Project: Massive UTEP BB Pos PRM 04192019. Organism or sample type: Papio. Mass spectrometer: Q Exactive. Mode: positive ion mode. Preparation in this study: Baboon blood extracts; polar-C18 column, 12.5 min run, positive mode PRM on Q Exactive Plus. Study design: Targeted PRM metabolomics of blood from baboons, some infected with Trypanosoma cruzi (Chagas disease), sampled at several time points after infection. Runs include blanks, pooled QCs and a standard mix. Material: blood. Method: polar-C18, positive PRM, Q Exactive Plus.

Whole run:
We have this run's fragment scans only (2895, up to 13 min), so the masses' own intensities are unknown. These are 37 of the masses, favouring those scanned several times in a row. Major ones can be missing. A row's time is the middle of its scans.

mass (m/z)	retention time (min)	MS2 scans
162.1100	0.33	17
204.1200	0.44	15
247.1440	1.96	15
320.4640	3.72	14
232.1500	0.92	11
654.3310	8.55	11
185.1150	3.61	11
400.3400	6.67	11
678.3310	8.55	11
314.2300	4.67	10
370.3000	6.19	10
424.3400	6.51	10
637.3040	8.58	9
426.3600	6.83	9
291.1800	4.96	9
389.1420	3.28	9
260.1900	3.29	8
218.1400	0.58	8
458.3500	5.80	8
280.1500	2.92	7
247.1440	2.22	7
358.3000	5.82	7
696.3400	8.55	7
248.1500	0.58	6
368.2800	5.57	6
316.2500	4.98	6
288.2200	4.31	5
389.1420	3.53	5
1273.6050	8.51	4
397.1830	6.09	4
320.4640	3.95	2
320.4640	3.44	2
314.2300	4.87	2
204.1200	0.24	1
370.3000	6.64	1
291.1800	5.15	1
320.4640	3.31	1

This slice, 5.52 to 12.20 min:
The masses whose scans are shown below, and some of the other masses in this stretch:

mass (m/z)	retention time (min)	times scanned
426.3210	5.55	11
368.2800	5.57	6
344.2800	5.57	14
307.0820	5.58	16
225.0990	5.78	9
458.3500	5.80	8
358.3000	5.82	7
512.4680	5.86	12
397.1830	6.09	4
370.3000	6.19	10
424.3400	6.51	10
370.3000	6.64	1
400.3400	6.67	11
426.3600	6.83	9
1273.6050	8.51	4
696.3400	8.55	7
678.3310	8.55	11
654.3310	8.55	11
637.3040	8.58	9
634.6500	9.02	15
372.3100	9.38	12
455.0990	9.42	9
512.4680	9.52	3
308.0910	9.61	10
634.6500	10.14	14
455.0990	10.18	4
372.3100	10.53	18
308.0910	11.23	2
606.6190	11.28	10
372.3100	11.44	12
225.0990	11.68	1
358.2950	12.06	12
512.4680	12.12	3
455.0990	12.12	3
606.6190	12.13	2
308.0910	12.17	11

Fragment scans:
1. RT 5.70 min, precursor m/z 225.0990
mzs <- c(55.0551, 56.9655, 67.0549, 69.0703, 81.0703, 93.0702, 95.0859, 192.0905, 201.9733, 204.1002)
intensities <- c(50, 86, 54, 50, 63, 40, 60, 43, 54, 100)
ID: Low-mass fragments fit 95.0859 C7H11+, 81.0703 C6H9+, 69.0703 C5H9+, 67.0549 C5H7+, 55.0551 C4H7+. No confident formula. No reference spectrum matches.

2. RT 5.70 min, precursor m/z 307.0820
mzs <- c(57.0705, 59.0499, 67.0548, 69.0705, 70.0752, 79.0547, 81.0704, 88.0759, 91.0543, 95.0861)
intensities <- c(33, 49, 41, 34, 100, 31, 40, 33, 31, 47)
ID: Low-mass fragments fit 95.0861 C7H11+, 81.0704 C6H9+, 69.0705 C5H9+, 67.0548 C5H7+, 59.0499 C3H7O+. No confident formula. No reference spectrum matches.

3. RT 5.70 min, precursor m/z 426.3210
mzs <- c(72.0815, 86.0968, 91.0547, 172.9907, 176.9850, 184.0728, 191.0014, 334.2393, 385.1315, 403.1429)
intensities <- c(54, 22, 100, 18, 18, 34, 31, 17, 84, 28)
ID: Low-mass fragments fit 91.0547 C7H7+, 86.0968 C5H12N+, 72.0815 C4H10N+. Commonly read as 91.0547 (benzyl or tropylium), though other structures fit. No confident formula. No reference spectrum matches.

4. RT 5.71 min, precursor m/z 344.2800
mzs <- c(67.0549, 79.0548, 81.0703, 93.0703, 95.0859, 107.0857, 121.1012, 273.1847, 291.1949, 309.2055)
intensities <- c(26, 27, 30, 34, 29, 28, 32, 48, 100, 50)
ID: Ion formula C19H38NO4+; adduct and structure open. Likely class: Fatty Acyls. A better scan would help confirm this.

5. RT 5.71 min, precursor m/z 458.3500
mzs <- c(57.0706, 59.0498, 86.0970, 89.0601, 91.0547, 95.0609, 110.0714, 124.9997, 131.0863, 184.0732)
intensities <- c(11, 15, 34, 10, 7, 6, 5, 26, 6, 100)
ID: Low-mass fragments fit 91.0547 C7H7+, 89.0601 C4H9O2+, 86.0970 C5H12N+, 59.0498 C3H7O+, 57.0706 C4H9+. No confident formula. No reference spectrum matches.

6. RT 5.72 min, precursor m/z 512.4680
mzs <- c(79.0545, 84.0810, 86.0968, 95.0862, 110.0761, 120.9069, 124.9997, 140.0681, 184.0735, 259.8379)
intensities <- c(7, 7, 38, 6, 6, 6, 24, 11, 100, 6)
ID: Low-mass fragments fit 95.0862 C7H11+, 86.0968 C5H12N+, 84.0810 C5H10N+, 79.0545 C6H7+. No confident formula. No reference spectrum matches.

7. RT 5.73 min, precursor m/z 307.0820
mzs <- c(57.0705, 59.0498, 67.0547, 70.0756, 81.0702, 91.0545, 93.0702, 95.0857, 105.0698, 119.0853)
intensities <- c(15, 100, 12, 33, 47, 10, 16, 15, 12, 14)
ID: Best ion formula, uncertain: C16H11N4O3+. This spectrum alone may not be enough to confirm it.

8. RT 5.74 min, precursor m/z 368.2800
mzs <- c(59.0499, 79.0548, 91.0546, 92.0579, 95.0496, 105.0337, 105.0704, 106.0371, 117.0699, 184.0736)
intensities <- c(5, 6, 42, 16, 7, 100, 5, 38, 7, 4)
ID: Fragments: 105.0337 C7H5O+, 91.0546 C7H7+. Best ion formula, uncertain: C21H38NO4+.

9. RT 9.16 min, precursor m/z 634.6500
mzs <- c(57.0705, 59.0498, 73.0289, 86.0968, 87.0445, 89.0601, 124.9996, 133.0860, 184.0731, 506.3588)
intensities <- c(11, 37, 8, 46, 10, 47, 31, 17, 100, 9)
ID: Low-mass fragments fit 89.0601 C4H9O2+, 87.0445 C4H7O2+, 86.0968 C5H12N+, 59.0498 C3H7O+, 57.0705 C4H9+. Commonly read as 89.0601 (polyethylene glycol unit), though other structures fit. No confident formula. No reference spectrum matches.

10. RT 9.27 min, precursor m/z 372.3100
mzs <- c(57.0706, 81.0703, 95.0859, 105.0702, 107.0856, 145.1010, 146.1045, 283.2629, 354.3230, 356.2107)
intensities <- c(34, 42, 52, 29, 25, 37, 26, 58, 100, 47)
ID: Fragment formulas: 283.2629 C18H35O2+, 95.0859 C7H11+, 81.0703 C6H9+. Best ion formula, uncertain: C21H42NO4+.

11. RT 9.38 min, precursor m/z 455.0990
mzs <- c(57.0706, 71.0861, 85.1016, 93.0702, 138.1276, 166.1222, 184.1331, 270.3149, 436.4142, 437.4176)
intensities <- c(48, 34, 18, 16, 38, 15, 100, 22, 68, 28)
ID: Low-mass fragments fit 93.0702 C7H9+, 85.1016 C6H13+, 71.0861 C5H11+, 57.0706 C4H9+. No confident formula. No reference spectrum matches.

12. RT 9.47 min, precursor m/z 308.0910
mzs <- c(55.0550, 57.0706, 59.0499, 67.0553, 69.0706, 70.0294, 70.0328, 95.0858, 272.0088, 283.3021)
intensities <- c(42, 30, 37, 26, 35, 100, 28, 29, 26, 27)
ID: Best ion formula, uncertain: C18H14NO4+. A better scan would help confirm this.

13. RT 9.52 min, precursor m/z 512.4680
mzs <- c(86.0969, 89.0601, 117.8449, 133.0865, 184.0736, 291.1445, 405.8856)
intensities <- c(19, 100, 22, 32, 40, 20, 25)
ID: Low-mass fragments fit 89.0601 C4H9O2+, 86.0969 C5H12N+. Commonly read as 89.0601 (polyethylene glycol unit), though other structures fit. No confident formula. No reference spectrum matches.

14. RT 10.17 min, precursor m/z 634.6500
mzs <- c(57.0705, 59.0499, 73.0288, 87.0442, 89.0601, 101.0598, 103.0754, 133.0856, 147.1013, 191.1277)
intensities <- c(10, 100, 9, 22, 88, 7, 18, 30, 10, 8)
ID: Low-mass fragments fit 89.0601 C4H9O2+, 87.0442 C4H7O2+, 73.0288 C3H5O2+, 59.0499 C3H7O+, 57.0705 C4H9+. Commonly read as 89.0601 (polyethylene glycol unit), though other structures fit. No confident formula. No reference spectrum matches.

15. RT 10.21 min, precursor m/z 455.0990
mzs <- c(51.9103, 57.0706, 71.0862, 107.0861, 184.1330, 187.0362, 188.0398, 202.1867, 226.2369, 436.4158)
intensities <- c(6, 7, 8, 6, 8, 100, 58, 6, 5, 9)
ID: Low-mass fragments fit 107.0861 C8H11+, 71.0862 C5H11+, 57.0706 C4H9+. No confident formula. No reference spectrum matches.

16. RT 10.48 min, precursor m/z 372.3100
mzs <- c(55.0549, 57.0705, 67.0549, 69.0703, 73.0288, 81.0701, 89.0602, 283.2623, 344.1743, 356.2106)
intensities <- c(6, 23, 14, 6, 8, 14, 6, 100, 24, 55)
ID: Assigned product ions: 283.2623 C18H35O2+, 81.0701 C6H9+, 73.0288 C3H5O2+, 69.0703 C5H9+, 67.0549 C5H7+, 57.0705 C4H9+. Best ion formula, uncertain: C21H42NO4+.

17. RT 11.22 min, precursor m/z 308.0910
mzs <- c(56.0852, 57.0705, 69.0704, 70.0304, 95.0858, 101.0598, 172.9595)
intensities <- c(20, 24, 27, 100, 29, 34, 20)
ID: Low-mass fragments fit 95.0858 C7H11+, 69.0704 C5H9+, 57.0705 C4H9+. No confident formula. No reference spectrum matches.

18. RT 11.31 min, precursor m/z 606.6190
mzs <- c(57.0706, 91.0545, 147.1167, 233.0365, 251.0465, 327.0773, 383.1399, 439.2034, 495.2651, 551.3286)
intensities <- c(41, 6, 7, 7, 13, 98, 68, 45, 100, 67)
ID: Low-mass fragments fit 91.0545 C7H7+, 57.0706 C4H9+. No confident formula. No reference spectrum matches.

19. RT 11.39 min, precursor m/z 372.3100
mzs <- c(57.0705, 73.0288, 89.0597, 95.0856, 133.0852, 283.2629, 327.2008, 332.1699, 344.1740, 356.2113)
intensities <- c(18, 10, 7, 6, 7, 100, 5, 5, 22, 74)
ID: Best ion formula, uncertain: C21H42NO4+. This spectrum alone may not be enough to confirm it.

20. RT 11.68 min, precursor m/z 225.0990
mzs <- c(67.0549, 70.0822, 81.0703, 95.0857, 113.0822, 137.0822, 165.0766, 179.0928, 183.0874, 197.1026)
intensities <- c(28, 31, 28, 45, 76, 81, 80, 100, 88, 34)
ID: Losses from the precursor: CH2O2 to 179.0928. Likely formula C9H12N4O3 ([M+H]+, ion C9H13N4O3+).

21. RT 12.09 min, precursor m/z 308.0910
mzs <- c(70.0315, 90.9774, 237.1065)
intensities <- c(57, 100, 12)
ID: Best ion formula, uncertain: C10H18N3O6S+. Much of the strong signal is not assigned to this ion.

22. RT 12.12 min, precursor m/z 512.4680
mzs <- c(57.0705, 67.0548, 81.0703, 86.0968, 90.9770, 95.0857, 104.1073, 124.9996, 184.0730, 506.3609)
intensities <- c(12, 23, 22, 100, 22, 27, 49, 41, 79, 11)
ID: Low-mass fragments fit 104.1073 C5H14NO+, 95.0857 C7H11+, 86.0968 C5H12N+, 81.0703 C6H9+, 67.0548 C5H7+. Commonly read as 104.1073 (choline), though other structures fit. No confident formula. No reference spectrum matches.

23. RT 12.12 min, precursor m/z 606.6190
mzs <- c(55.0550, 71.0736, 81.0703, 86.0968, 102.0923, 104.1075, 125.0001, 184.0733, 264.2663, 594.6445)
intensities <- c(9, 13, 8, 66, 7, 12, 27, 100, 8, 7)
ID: Low-mass fragments fit 104.1075 C5H14NO+, 86.0968 C5H12N+, 81.0703 C6H9+, 55.0550 C4H7+. No confident formula. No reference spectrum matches.

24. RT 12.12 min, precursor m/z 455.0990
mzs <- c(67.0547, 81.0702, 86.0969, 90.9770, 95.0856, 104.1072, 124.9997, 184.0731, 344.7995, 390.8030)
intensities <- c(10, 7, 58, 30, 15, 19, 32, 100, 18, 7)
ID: Reads as inorganic or metal-containing ion. A better scan would help confirm this.

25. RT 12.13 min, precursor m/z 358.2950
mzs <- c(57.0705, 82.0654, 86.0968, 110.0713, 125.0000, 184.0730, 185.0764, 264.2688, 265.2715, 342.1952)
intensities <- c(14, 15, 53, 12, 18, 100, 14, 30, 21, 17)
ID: Low-mass fragments fit 86.0968 C5H12N+, 82.0654 C5H8N+, 57.0705 C4H9+. No confident formula. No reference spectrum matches.

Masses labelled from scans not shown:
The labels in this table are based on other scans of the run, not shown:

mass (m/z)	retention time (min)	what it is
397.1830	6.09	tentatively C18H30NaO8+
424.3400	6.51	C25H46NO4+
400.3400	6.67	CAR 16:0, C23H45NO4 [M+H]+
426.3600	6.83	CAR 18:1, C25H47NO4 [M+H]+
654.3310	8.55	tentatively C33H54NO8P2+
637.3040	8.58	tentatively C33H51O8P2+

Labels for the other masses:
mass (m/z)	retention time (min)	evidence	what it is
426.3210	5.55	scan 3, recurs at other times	unlabelled (perhaps background, or a peak's tail)
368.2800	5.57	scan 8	tentatively C21H38NO4+
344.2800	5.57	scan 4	probably C19H38NO4+
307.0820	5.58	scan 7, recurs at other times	tentatively C16H11N4O3+ (perhaps background, or a peak's tail)
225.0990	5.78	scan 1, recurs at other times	unlabelled (perhaps background, or a peak's tail)
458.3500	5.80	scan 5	unlabelled
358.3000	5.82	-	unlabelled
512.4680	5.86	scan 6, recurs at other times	unlabelled (perhaps background, or a peak's tail)
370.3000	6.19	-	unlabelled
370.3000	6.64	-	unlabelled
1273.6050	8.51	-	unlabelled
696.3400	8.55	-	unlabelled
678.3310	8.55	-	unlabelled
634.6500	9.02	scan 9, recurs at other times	unlabelled (perhaps background, or a peak's tail)
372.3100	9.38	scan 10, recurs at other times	tentatively C21H42NO4+ (perhaps background, or a peak's tail)
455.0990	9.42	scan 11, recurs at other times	unlabelled (perhaps background, or a peak's tail)
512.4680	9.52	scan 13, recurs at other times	unlabelled (perhaps background, or a peak's tail)
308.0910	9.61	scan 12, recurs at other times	tentatively C18H14NO4+ (perhaps background, or a peak's tail)
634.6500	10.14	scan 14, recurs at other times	unlabelled (perhaps background, or a peak's tail)
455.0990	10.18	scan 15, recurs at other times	unlabelled (perhaps background, or a peak's tail)
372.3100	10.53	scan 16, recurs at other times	tentatively C21H42NO4+ (perhaps background, or a peak's tail)
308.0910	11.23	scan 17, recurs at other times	unlabelled (perhaps background, or a peak's tail)
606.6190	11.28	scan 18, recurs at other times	unlabelled (perhaps background, or a peak's tail)
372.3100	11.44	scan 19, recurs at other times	tentatively C21H42NO4+ (perhaps background, or a peak's tail)
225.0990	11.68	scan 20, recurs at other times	probably C9H12N4O3 [M+H]+ (perhaps background, or a peak's tail)
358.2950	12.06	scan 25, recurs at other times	unlabelled (perhaps background, or a peak's tail)
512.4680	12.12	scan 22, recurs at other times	unlabelled (perhaps background, or a peak's tail)
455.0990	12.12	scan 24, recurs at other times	probably an inorganic or metal-containing ion (perhaps background, or a peak's tail)
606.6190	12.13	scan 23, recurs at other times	unlabelled (perhaps background, or a peak's tail)
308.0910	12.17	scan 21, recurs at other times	tentatively C10H18N3O6S+ (the spectrum may be mixed) (perhaps background, or a peak's tail)